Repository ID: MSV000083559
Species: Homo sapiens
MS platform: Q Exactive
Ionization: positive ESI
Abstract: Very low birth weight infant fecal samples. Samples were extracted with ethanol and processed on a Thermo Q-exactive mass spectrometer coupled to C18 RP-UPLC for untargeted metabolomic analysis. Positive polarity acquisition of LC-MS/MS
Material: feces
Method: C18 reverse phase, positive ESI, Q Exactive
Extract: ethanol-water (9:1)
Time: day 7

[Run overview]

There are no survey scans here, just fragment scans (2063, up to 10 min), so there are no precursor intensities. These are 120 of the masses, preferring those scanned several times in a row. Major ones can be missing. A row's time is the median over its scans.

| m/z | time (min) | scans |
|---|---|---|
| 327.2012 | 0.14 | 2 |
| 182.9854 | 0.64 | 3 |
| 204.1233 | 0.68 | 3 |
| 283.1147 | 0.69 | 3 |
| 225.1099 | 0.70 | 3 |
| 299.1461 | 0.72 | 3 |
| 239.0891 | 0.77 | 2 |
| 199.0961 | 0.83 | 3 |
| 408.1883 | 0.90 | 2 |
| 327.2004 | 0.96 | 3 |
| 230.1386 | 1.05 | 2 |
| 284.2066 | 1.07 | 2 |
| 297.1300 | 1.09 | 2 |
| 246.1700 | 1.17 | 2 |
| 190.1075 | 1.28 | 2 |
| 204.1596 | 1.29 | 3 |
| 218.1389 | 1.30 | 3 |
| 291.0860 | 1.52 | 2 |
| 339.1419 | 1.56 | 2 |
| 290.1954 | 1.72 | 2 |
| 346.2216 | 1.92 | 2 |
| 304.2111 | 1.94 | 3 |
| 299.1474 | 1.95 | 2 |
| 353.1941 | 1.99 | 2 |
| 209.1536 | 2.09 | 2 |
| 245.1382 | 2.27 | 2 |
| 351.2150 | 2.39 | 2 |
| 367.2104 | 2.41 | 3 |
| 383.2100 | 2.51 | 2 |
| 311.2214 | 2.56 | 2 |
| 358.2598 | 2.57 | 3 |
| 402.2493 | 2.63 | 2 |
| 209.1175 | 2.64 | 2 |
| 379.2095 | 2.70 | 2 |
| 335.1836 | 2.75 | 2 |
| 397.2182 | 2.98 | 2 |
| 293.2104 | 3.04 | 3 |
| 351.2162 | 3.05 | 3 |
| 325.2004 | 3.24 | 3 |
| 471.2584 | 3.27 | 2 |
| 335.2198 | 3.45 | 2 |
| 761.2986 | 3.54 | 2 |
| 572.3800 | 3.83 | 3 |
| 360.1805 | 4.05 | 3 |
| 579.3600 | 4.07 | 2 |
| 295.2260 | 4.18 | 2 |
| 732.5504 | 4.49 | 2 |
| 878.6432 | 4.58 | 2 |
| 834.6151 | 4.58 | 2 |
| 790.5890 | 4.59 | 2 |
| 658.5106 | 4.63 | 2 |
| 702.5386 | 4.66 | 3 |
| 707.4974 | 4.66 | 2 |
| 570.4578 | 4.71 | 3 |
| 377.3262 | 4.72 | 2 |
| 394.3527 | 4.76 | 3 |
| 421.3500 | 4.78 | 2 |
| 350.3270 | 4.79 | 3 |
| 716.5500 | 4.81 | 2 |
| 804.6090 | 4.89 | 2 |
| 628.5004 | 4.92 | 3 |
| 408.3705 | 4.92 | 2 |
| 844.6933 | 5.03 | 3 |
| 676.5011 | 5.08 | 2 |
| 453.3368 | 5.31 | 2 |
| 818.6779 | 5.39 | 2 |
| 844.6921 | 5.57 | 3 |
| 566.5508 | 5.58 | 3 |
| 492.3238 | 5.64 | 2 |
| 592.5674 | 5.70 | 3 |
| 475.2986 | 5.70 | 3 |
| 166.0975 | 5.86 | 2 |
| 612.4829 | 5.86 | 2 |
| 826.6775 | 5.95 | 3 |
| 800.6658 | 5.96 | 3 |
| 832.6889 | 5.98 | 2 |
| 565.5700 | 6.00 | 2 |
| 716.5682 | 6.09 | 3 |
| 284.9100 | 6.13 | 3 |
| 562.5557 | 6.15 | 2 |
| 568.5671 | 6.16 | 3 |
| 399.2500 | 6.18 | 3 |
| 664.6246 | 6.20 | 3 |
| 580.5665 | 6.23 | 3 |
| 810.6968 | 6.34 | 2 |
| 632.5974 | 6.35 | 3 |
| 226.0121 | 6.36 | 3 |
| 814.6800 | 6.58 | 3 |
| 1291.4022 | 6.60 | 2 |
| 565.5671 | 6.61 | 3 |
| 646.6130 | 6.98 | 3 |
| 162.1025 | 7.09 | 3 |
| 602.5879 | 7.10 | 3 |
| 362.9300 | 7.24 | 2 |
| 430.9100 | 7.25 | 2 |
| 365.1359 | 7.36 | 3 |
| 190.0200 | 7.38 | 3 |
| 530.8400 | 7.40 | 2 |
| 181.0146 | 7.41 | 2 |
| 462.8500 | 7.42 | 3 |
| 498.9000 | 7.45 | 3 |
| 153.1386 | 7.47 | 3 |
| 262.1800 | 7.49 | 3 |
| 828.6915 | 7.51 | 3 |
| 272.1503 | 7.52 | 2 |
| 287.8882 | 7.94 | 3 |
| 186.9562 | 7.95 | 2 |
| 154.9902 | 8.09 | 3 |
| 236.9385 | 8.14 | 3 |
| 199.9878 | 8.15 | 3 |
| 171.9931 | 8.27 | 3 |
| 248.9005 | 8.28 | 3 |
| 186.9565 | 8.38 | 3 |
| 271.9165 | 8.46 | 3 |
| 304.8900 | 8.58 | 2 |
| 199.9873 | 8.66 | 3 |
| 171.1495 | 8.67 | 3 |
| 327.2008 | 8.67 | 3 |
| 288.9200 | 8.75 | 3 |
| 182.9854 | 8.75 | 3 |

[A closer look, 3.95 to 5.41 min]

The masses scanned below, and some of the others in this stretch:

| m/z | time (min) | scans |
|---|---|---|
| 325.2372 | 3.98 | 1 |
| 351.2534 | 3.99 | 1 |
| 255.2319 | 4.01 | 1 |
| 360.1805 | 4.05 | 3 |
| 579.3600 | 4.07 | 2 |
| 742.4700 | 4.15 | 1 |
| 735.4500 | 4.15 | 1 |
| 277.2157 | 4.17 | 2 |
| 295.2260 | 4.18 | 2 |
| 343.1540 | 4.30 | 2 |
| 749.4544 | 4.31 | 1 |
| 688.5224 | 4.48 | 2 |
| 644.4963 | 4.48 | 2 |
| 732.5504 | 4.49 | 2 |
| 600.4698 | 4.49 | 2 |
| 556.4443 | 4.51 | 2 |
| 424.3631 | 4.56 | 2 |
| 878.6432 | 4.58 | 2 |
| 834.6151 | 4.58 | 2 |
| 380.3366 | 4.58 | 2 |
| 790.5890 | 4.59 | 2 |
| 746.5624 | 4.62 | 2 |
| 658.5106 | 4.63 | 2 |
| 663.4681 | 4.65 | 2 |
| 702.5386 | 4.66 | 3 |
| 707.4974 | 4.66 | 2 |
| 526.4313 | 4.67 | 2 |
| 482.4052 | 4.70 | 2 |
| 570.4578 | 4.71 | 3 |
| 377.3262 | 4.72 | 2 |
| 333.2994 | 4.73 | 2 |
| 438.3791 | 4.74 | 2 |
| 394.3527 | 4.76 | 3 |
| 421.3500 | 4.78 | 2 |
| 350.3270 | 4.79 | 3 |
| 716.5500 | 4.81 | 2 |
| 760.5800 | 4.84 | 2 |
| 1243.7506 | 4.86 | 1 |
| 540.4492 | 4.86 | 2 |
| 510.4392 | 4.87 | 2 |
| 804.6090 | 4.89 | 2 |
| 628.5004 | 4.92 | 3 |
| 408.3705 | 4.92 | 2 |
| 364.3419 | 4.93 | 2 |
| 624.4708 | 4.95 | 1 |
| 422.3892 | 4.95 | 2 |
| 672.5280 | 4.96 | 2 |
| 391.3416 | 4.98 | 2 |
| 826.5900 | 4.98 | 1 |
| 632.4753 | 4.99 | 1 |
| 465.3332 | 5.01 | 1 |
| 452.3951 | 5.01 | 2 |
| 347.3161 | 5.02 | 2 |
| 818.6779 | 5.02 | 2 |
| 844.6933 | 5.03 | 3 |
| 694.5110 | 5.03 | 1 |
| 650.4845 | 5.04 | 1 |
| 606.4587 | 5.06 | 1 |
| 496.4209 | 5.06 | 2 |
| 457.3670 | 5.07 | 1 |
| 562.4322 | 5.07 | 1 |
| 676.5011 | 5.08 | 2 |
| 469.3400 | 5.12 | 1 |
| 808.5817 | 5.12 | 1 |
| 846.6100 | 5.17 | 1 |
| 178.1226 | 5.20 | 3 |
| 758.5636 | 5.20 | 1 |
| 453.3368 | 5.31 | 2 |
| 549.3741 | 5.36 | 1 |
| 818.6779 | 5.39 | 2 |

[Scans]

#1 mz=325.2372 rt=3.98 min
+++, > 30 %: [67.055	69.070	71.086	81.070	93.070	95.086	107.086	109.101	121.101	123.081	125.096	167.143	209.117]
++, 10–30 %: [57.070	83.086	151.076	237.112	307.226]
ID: Tentative composition C19H33O4+. (p = 0.74).
Peaks:
  57.070 C4H9+
  67.055 C5H7+
  69.070 C5H9+
  71.086 C5H11+
  81.070 C6H9+
  83.086 C6H11+
  93.070 C7H9+
  95.086 C7H11+
  107.086 C8H11+
  109.101 C8H13+
  123.081 C8H11O+
  125.096 C8H13O+
  151.076 C9H11O2+
  167.143 C11H19O+
  209.117 C12H17O3+
  307.226 C19H31O3+

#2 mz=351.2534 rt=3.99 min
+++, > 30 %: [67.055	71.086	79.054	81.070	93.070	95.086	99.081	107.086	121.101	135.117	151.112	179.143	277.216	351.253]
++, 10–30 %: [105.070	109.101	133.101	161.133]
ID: Ion formula C21H35O4+; adduct and structure open. (p = 1.00).
Peaks:
  67.055 C5H7+
  71.086 C5H11+
  79.054 C6H7+
  81.070 C6H9+
  93.070 C7H9+
  95.086 C7H11+
  99.081 C6H11O+
  105.070 C8H9+
  107.086 C8H11+
  109.101 C8H13+
  133.101 C10H13+
  135.117 C10H15+
  151.112 C10H15O+
  161.133 C12H17+
  179.143 C12H19O+
  277.216 C18H29O2+
  351.253 precursor

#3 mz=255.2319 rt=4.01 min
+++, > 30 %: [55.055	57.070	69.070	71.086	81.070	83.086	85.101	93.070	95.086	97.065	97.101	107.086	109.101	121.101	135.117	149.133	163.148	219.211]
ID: Ion formula C16H31O2+; adduct and structure open. (p = 1.00).
Peaks:
  55.055 C4H7+
  57.070 C4H9+
  69.070 C5H9+
  71.086 C5H11+
  81.070 C6H9+
  83.086 C6H11+
  85.101 C6H13+
  93.070 C7H9+
  95.086 C7H11+
  97.065 C6H9O+
  97.101 C7H13+
  107.086 C8H11+
  109.101 C8H13+
  135.117 C10H15+
  219.211 C16H27+

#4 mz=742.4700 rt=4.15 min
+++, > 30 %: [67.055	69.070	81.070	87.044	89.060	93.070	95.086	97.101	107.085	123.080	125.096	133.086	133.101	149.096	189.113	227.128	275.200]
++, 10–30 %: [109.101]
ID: Small ions: 149.096 C10H13O+, 133.101 C10H13+, 109.101 C8H13+, 107.085 C8H11+, 97.101 C7H13+, 95.086 C7H11+, 93.070 C7H9+, 89.060 C4H9O2+, 87.044 C4H7O2+, 81.070 C6H9+, 69.070 C5H9+, 67.055 C5H7+. Often a marker: 89.060 (polyethylene glycol unit); isomers are possible. Candidate ion formulas, none certain: C39H68NO12+, score 0.09.

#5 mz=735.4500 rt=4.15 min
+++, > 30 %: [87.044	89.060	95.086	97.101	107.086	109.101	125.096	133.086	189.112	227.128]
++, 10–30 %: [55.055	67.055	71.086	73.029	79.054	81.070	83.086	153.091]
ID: Small ions: 109.101 C8H13+, 107.086 C8H11+, 97.101 C7H13+, 95.086 C7H11+, 89.060 C4H9O2+, 87.044 C4H7O2+, 83.086 C6H11+, 81.070 C6H9+, 79.054 C6H7+, 73.029 C3H5O2+, 71.086 C5H11+, 67.055 C5H7+, 55.055 C4H7+. Often a marker: 89.060 (polyethylene glycol unit); isomers are possible. Candidate ion formulas, none certain: C37H67O14+, score 0.13.

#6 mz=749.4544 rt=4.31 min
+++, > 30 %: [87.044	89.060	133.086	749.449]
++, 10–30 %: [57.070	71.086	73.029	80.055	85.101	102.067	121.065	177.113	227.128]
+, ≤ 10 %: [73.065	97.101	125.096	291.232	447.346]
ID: Small ions: 125.096 C8H13O+, 97.101 C7H13+, 89.060 C4H9O2+, 87.044 C4H7O2+, 85.101 C6H13+, 73.065 C4H9O+, 73.029 C3H5O2+, 71.086 C5H11+, 57.070 C4H9+. Often a marker: 89.060 (polyethylene glycol unit); isomers are possible.

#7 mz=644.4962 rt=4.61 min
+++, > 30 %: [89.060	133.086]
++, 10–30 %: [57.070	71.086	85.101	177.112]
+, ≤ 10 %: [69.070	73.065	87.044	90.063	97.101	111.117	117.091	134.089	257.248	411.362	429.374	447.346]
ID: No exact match. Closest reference: Polidocanol, CCCCCCCCCCCCOCCOCCOCCOCCOCCOCCOCCOCCOCCO ([M+NH4]+ 600.4681), shifted by +44.0262 (+C2H4O). Likely C32H66O11, observed as [M+NH4]+. The formula is firmer than the structure.
Peaks:
  57.070 C4H9+
  69.070 C5H9+
  71.086 C5H11+
  73.065 C4H9O+
  85.101 C6H13+
  87.044 C4H7O2+
  89.060 C4H9O2+
  97.101 C7H13+
  111.117 C8H15+
  117.091 C6H13O2+
  133.086 C6H13O3+
  177.112 C8H17O4+
  257.248 C16H33O2+

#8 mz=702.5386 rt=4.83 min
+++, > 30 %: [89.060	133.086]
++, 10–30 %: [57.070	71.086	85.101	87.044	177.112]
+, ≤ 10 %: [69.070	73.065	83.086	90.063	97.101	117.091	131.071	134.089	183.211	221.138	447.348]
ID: Likely formula C35H72O12 ([M+NH4]+, ion C35H76NO12+). (p = 0.96).
Peaks:
  57.070 C4H9+
  71.086 C5H11+
  73.065 C4H9O+
  85.101 C6H13+
  87.044 C4H7O2+
  89.060 C4H9O2+
  117.091 C6H13O2+
  133.086 C6H13O3+
  177.112 C8H17O4+

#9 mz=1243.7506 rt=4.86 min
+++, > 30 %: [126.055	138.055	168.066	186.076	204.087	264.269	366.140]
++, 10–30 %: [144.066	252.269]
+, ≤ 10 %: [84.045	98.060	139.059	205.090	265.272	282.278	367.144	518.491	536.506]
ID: [M+H]+ of C60H110N2O24; a weak lead is iGb4Cer t18:0/16:1, CCCCCCC=CCCCCCCCC(=O)NC(COC1OC(CO)C(OC2OC(CO)C(O)C(OC3OC(CO)C(O)C(OC4OC(CO)C(O)C(O)C4NC(C)=O)C3O)C2O)C(O)C1O)C(O)C(O)CCCCCCCCCCCCCC or something close to it. (p = 0.52).
Peaks:
  84.045 C4H6NO+
  126.055 C6H8NO2+
  138.055 C7H8NO2+
  144.066 C6H10NO3+
  168.066 C8H10NO3+
  186.076 C8H12NO4+
  204.087 C8H14NO5+
  252.269 C17H34N+
  264.269 C18H34N+
  282.278 C18H36NO+
  366.140 C14H24NO10+
  518.491 C34H64NO2+

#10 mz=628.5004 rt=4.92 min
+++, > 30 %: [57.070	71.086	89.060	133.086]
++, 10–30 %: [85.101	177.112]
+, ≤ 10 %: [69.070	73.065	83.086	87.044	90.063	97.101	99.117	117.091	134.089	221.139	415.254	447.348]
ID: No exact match. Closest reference: Polidocanol, CCCCCCCCCCCCOCCOCCOCCOCCOCCOCCOCCOCCOCCO ([M+NH4]+ 600.4681), shifted by +28.0313 (+C2H4). That gives C32H66O10 ([M+NH4]+). Suggests C2H4 more (chain two carbons longer, or two methyls).
Peaks:
  57.070 C4H9+
  69.070 C5H9+
  71.086 C5H11+
  73.065 C4H9O+
  83.086 C6H11+
  85.101 C6H13+
  87.044 C4H7O2+
  89.060 C4H9O2+
  97.101 C7H13+
  99.117 C7H15+
  117.091 C6H13O2+
  133.086 C6H13O3+
  177.112 C8H17O4+
  221.139 C10H21O5+
  415.254 C18H39O10+

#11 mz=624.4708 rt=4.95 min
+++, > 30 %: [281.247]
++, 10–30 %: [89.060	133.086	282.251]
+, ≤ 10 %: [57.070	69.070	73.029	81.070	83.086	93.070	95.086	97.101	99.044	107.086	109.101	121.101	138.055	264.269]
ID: Likely formula C32H62O10 ([M+NH4]+, ion C32H66NO10+). (p = 0.79).
Peaks:
  81.070 C6H9+
  89.060 C4H9O2+
  95.086 C7H11+
  133.086 C6H13O3+
  281.247 C18H33O2+
Ranked candidates for C32H62O10 [M+NH4]+:
  0.20 CCCCCCC=CCCCCCCCC(=O)OCCOCCOCCOCCOCCOCCOCCOCCO (in silico)
  0.80 none of these

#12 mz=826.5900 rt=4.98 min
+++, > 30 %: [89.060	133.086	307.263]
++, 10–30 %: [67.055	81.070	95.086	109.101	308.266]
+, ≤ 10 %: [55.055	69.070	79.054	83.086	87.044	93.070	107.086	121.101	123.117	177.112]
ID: Ion formula C40H85NNaO14+; adduct and structure open. This ion alone may not settle the call. (p = 0.90).
Peaks:
  55.055 C4H7+
  67.055 C5H7+
  69.070 C5H9+
  81.070 C6H9+
  83.086 C6H11+
  87.044 C4H7O2+
  89.060 C4H9O2+
  93.070 C7H9+
  95.086 C7H11+
  107.086 C8H11+
  109.101 C8H13+
  123.117 C9H15+
  133.086 C6H13O3+
  177.112 C8H17O4+

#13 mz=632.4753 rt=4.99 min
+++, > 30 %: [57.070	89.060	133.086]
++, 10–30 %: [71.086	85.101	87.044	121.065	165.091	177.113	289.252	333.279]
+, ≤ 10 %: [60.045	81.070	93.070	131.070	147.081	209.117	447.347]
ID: Ion formula C34H66NO9+; adduct and structure open. (p = 0.98).
Peaks:
  57.070 C4H9+
  71.086 C5H11+
  81.070 C6H9+
  85.101 C6H13+
  87.044 C4H7O2+
  93.070 C7H9+
  121.065 C8H9O+
  131.070 C6H11O3+
  147.081 C10H11O+
  165.091 C10H13O2+
  209.117 C12H17O3+
  289.252 C20H33O+
  333.279 C22H37O2+

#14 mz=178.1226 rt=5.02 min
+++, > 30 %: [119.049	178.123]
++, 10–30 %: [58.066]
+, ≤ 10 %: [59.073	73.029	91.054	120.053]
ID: Ion formula C11H16NO+; adduct and structure open. (p = 1.00).
Peaks:
  58.066 C3H8N+
  91.054 C7H7+
  119.049 C8H7O+
  178.123 precursor
Ranked candidates for C11H16NO [M]+:
  0.34 (3-formylphenyl)methyl-trimethylazanium, C[N+](C)(C)Cc1cccc(C=O)c1
  0.27 (2-formylphenyl)methyl-trimethylazanium, C[N+](C)(C)Cc1ccccc1C=O
  0.16 trimethyl(phenacyl)azanium, C[N+](C)(C)CC(=O)c1ccccc1
  0.04 (4-formylphenyl)methyl-trimethylazanium, C[N+](C)(C)Cc1ccc(C=O)cc1
  0.19 none of these

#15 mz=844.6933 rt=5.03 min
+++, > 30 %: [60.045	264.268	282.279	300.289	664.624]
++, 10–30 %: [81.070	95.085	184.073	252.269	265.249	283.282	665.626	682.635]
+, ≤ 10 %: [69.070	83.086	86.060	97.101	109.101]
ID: Likely formula C48H93NO10 ([M+H]+, ion C48H94NO10+). (p = 0.97).
Peaks:
  60.045 C2H6NO+
  69.070 C5H9+
  81.070 C6H9+
  83.086 C6H11+
  86.060 C4H8NO+
  95.085 C7H11+
  97.101 C7H13+
  109.101 C8H13+
  252.269 C17H34N+
  264.268 C18H34N+
  282.279 C18H36NO+
  300.289 C18H38NO2+
  664.624 C42H82NO4+
  682.635 C42H84NO5+

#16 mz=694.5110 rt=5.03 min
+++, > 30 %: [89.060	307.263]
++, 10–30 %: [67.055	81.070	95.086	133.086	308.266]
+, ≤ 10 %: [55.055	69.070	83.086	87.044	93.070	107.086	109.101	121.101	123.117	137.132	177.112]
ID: Likely formula C36H68O11 ([M+NH4]+, ion C36H72NO11+). (p = 0.92).
Peaks:
  67.055 C5H7+
  69.070 C5H9+
  81.070 C6H9+
  89.060 C4H9O2+
  95.086 C7H11+
  109.101 C8H13+
  123.117 C9H15+
  133.086 C6H13O3+
  177.112 C8H17O4+
  307.263 C20H35O2+
Ranked candidates for C36H68O11 [M+NH4]+:
  0.22 CCCCCC=CCC=CCCCCCCCC(=O)OCCOCCOCCOCCOCCOCCOCCOCCOCCO (in silico)
  0.78 none of these

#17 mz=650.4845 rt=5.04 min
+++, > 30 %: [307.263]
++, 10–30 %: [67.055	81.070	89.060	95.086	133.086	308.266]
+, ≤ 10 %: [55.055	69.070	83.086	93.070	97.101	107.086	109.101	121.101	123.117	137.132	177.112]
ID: Likely formula C34H64O10 ([M+NH4]+, ion C34H68NO10+). (p = 0.92).
Peaks:
  67.055 C5H7+
  69.070 C5H9+
  81.070 C6H9+
  83.086 C6H11+
  95.086 C7H11+
  109.101 C8H13+
  307.263 C20H35O2+
Ranked candidates for C34H64O10 [M+NH4]+:
  0.19 CCCCCC=CCC=CCCCCCCCC(=O)OCCOCCOCCOCCOCCOCCOCCOCCO (in silico)
  0.81 none of these

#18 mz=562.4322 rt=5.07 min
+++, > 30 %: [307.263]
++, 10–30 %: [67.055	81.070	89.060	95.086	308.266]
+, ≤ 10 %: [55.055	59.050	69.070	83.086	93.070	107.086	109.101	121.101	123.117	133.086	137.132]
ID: [M+NH4]+ of C30H56O8; a weak lead is CCCCCC=CCC=CCCCCCCCC(=O)OCCOCCOCCOCCOCCOCCO or something close to it. (p = 0.63). Class: Fatty Acyls.
Peaks:
  67.055 C5H7+
  69.070 C5H9+
  81.070 C6H9+
  83.086 C6H11+
  95.086 C7H11+
  109.101 C8H13+
  307.263 C20H35O2+

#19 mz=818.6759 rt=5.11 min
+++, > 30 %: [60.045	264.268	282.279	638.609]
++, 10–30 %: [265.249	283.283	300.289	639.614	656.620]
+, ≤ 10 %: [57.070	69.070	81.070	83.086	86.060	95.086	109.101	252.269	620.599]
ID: Likely formula C46H91NO10 ([M+H]+, ion C46H92NO10+). (p = 0.99). Class: Sphingolipids.
Peaks:
  57.070 C4H9+
  60.045 C2H6NO+
  69.070 C5H9+
  81.070 C6H9+
  83.086 C6H11+
  86.060 C4H8NO+
  95.086 C7H11+
  109.101 C8H13+
  252.269 C17H34N+
  264.268 C18H34N+
  282.279 C18H36NO+
  300.289 C18H38NO2+
  620.599 C40H78NO3+
  638.609 C40H80NO4+
  656.620 C40H82NO5+

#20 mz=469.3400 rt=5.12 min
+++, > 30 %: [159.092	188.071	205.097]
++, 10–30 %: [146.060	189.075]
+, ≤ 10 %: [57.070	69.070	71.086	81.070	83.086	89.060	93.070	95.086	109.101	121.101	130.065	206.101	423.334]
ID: Likely formula C29H44N2O3 ([M+H]+, ion C29H45N2O3+). (p = 0.95). Class: Carboxylic acids and derivatives.
Peaks:
  57.070 C4H9+
  69.070 C5H9+
  71.086 C5H11+
  81.070 C6H9+
  95.086 C7H11+
  109.101 C8H13+
  130.065 C9H8N+
  146.060 C9H8NO+
  159.092 C10H11N2+
  188.071 C11H10NO2+
  205.097 C11H13N2O2+

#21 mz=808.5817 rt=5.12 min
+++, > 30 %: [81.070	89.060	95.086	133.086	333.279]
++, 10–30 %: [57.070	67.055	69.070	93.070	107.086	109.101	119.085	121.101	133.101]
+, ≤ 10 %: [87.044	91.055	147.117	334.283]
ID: Likely formula C44H84NO8P ([M+Na]+, ion C44H84NNaO8P+). This scan alone may not settle the call. (p = 0.78).
Peaks:
  57.070 C4H9+
  67.055 C5H7+
  69.070 C5H9+
  81.070 C6H9+
  87.044 C4H7O2+
  91.055 C7H7+
  93.070 C7H9+
  95.086 C7H11+
  107.086 C8H11+
  109.101 C8H13+
  119.085 C9H11+
  133.101 C10H13+
  147.117 C11H15+

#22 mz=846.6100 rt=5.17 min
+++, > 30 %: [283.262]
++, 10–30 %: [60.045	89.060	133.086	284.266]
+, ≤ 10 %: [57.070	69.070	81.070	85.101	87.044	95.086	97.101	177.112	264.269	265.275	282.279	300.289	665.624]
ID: [M+NH4]+ of C42H84O15; probably CCCCCCCCCCCCCCCC(=O)OCCOCCOCCOCCOCCOCCOCCOCCOCCOCCOCCOCCOCCO or a near isomer. (p = 0.72).
Peaks:
  87.044 C4H7O2+
  89.060 C4H9O2+
  95.086 C7H11+
  133.086 C6H13O3+
  264.269 C18H34N+
  282.279 C18H36NO+
  283.262 C18H35O2+

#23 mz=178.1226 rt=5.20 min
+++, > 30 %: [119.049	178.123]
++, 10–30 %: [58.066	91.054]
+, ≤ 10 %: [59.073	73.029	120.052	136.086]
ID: Ion formula C11H16NO+; adduct and structure open. (p = 1.00). Class: Benzene and substituted derivatives.
Peaks:
  58.066 C3H8N+
  91.054 C7H7+
  119.049 C8H7O+
  178.123 precursor
Ranked candidates for C11H16NO [M]+:
  0.34 (3-formylphenyl)methyl-trimethylazanium, C[N+](C)(C)Cc1cccc(C=O)c1
  0.27 (2-formylphenyl)methyl-trimethylazanium, C[N+](C)(C)Cc1ccccc1C=O
  0.16 trimethyl(phenacyl)azanium, C[N+](C)(C)CC(=O)c1ccccc1
  0.04 (4-formylphenyl)methyl-trimethylazanium, C[N+](C)(C)Cc1ccc(C=O)cc1
  0.19 none of these

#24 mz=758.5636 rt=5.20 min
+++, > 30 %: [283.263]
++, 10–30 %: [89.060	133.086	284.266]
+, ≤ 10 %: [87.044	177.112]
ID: [M+NH4]+ of C38H76O13; probably CCCCCCCCCCCCCCCC(=O)OCCOCCOCCOCCOCCOCCOCCOCCOCCOCCOCCO or a near isomer. (p = 0.72). Class: Fatty Acyls.
Peaks:
  89.060 C4H9O2+
  133.086 C6H13O3+
  283.263 C18H35O2+

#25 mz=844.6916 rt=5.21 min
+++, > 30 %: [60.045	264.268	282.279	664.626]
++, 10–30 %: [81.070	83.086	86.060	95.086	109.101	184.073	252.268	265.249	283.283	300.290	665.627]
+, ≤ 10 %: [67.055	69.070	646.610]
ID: Likely formula C48H93NO10 ([M+H]+, ion C48H94NO10+). (p = 0.96). Class: Sphingolipids.
Peaks:
  60.045 C2H6NO+
  67.055 C5H7+
  69.070 C5H9+
  81.070 C6H9+
  83.086 C6H11+
  86.060 C4H8NO+
  95.086 C7H11+
  109.101 C8H13+
  252.268 C17H34N+
  264.268 C18H34N+
  282.279 C18H36NO+
  300.290 C18H38NO2+
  646.610 C42H80NO3+
  664.626 C42H82NO4+
  665.627 C46H81O2+

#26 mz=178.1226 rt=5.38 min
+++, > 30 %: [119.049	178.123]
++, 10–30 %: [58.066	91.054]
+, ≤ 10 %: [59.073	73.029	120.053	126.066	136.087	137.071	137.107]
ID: Ion formula C11H16NO+; adduct and structure open. (p = 1.00).
Peaks:
  58.066 C3H8N+
  91.054 C7H7+
  119.049 C8H7O+
  178.123 precursor
Ranked candidates for C11H16NO [M]+:
  0.34 (3-formylphenyl)methyl-trimethylazanium, C[N+](C)(C)Cc1cccc(C=O)c1
  0.27 (2-formylphenyl)methyl-trimethylazanium, C[N+](C)(C)Cc1ccccc1C=O
  0.16 trimethyl(phenacyl)azanium, C[N+](C)(C)CC(=O)c1ccccc1
  0.04 (4-formylphenyl)methyl-trimethylazanium, C[N+](C)(C)Cc1ccc(C=O)cc1
  0.19 none of these

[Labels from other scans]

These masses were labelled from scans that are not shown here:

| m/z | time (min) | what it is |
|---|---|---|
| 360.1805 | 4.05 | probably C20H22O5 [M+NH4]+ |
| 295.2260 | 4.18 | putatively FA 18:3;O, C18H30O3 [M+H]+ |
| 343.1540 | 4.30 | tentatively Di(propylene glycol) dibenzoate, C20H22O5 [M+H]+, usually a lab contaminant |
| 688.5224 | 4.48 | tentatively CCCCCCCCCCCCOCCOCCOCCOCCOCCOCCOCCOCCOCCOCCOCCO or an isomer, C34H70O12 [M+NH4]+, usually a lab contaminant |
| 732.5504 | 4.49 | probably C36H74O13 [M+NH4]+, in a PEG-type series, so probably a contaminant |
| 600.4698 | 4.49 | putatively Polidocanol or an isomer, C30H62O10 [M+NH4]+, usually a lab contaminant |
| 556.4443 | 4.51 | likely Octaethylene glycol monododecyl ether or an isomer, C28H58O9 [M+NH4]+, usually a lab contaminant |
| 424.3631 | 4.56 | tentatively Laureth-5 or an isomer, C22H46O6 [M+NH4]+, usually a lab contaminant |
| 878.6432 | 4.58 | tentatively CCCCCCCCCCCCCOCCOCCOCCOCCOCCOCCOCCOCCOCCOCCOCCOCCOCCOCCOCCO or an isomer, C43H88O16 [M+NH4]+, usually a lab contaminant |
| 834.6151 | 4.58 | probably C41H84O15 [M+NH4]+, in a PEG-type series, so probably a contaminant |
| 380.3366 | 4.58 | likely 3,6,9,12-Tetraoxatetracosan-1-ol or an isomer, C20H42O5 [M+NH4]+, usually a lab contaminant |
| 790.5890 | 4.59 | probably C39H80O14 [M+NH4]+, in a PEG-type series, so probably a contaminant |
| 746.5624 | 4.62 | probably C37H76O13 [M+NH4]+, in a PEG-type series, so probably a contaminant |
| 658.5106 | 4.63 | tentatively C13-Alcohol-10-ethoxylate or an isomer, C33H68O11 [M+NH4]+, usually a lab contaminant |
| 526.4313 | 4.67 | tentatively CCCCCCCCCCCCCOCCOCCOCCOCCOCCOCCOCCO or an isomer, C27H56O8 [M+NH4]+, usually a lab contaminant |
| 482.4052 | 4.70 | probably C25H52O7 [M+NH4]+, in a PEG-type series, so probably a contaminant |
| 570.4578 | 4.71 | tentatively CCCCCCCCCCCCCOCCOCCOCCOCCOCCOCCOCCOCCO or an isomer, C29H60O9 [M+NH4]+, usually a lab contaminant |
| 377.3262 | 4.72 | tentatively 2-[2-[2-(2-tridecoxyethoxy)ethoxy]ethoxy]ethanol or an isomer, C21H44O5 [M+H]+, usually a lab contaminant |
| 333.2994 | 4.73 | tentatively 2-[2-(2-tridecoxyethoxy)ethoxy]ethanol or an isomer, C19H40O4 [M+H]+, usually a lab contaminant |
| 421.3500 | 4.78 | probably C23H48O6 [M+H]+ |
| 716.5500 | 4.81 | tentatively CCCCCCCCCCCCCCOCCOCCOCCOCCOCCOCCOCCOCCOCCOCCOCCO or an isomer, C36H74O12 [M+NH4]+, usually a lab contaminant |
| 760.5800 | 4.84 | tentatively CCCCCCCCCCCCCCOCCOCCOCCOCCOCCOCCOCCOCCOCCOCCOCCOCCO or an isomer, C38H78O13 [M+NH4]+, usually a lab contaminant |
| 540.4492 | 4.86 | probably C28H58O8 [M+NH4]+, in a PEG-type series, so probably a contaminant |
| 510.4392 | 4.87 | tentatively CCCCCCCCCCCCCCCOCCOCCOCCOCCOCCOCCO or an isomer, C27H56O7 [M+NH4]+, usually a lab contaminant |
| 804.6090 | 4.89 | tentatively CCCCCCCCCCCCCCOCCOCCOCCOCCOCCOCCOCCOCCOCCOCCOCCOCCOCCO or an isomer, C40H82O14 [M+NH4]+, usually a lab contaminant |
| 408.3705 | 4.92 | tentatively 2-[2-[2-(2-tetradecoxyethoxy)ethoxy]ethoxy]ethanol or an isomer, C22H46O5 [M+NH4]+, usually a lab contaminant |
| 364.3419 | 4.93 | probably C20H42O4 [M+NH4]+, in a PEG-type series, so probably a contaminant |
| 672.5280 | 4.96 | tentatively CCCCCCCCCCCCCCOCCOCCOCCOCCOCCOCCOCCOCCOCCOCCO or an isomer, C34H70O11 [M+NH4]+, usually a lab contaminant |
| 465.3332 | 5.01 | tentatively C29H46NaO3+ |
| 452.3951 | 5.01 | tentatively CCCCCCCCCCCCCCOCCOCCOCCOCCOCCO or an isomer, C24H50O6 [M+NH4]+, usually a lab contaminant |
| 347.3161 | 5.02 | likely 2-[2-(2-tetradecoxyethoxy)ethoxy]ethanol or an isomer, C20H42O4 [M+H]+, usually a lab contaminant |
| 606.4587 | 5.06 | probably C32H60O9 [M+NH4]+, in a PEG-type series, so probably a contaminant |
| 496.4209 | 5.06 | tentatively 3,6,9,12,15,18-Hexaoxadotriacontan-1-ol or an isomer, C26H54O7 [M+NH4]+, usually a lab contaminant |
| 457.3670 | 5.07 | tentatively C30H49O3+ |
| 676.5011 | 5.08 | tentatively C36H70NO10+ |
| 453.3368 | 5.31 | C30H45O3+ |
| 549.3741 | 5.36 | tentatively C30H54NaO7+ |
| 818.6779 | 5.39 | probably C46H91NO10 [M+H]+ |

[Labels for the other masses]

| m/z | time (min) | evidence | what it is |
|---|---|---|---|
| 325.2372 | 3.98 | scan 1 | tentatively C19H33O4+ |
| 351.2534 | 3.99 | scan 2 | C21H35O4+ |
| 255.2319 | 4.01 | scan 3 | C16H31O2+ |
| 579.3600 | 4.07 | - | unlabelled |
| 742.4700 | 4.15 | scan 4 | unlabelled |
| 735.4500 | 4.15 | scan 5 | unlabelled |
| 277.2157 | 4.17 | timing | probably [M+H-H2O]+ of the molecule that gives 295.2260 (putatively FA 18:3;O) |
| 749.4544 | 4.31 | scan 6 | unlabelled |
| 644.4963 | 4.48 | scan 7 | probably C32H66O11 [M+NH4]+, in a PEG-type series, so probably a contaminant |
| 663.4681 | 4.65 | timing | probably [M+Na]+ of the molecule that gives 658.5106 (tentatively C13-Alcohol-10-ethoxylate or an isomer), usually a lab contaminant |
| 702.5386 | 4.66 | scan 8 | probably C35H72O12 [M+NH4]+, in a PEG-type series, so probably a contaminant |
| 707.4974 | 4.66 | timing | probably [M+Na]+ of the molecule that gives 702.5386 (C35H72O12), in a PEG-type series, so probably a contaminant |
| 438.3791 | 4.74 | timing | probably [M+NH4]+ of the molecule that gives 421.3500 (C23H48O6) |
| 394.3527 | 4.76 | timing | probably [M+NH4]+ of the molecule that gives 377.3262 (C21H44O5), usually a lab contaminant |
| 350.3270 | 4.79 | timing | probably [M+NH4]+ of the molecule that gives 333.2994 (tentatively 2-[2-(2-tridecoxyethoxy)ethoxy]ethanol or an isomer), usually a lab contaminant |
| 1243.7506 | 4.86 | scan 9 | tentatively iGb4Cer t18:0/16:1 or an isomer, C60H110N2O24 [M+H]+ |
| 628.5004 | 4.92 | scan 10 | probably C32H66O10 [M+NH4]+, in a PEG-type series, so probably a contaminant |
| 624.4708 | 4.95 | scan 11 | probably C32H62O10 [M+NH4]+ |
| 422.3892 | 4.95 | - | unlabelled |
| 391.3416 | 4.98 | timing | probably [M+H]+ of the molecule that gives 408.3705 (C22H46O5), usually a lab contaminant |
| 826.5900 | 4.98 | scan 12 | probably C40H85NNaO14+, in a PEG-type series, so probably a contaminant |
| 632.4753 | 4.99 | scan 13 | C34H66NO9+ |
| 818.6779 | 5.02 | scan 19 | probably C46H91NO10 [M+H]+ |
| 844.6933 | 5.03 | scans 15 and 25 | probably C48H93NO10 [M+H]+ |
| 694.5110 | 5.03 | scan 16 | probably C36H68O11 [M+NH4]+, in a PEG-type series, so probably a contaminant |
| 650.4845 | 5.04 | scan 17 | probably C34H64O10 [M+NH4]+, in a PEG-type series, so probably a contaminant |
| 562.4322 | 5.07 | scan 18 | tentatively CCCCCC=CCC=CCCCCCCCC(=O)OCCOCCOCCOCCOCCOCCO or an isomer, C30H56O8 [M+NH4]+, usually a lab contaminant |
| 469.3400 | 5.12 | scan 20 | probably C29H44N2O3 [M+H]+ |
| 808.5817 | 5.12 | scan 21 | probably C44H84NO8P [M+Na]+ |
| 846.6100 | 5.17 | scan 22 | likely CCCCCCCCCCCCCCCC(=O)OCCOCCOCCOCCOCCOCCOCCOCCOCCOCCOCCOCCOCCO or an isomer, C42H84O15 [M+NH4]+, usually a lab contaminant |
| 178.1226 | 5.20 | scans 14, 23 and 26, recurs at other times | C11H16NO+ (perhaps background, or a peak's tail) |
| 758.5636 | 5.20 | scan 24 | likely CCCCCCCCCCCCCCCC(=O)OCCOCCOCCOCCOCCOCCOCCOCCOCCOCCOCCO or an isomer, C38H76O13 [M+NH4]+, usually a lab contaminant |

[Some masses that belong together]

- At 4.18 min, 2 masses probably come from one molecule, putatively FA 18:3;O (C18H30O3): 295.2260 [M+H]+ and 277.2157 [M+H-H2O]+.
- At 4.63 min, 2 masses probably come from one molecule, tentatively C13-Alcohol-10-ethoxylate or an isomer (C33H68O11), usually a lab contaminant: 658.5106 [M+NH4]+ and 663.4681 [M+Na]+.
- At 4.66 min, 2 masses probably come from one molecule, C35H72O12, in a PEG-type series, so probably a contaminant: 702.5386 [M+NH4]+ and 707.4974 [M+Na]+.
- At 4.72 min, 2 masses probably come from one molecule, tentatively 2-[2-[2-(2-tridecoxyethoxy)ethoxy]ethoxy]ethanol or an isomer (C21H44O5), usually a lab contaminant: 377.3262 [M+H]+ and 394.3527 [M+NH4]+.
- At 4.73 min, 2 masses probably come from one molecule, tentatively 2-[2-(2-tridecoxyethoxy)ethoxy]ethanol or an isomer (C19H40O4), usually a lab contaminant: 333.2994 [M+H]+ and 350.3270 [M+NH4]+.
- At 4.78 min, 2 masses probably come from one molecule, C23H48O6: 421.3500 [M+H]+ and 438.3791 [M+NH4]+.
- At 4.92 min, 2 masses probably come from one molecule, tentatively 2-[2-[2-(2-tetradecoxyethoxy)ethoxy]ethoxy]ethanol or an isomer (C22H46O5), usually a lab contaminant: 408.3705 [M+NH4]+ and 391.3416 [M+H]+.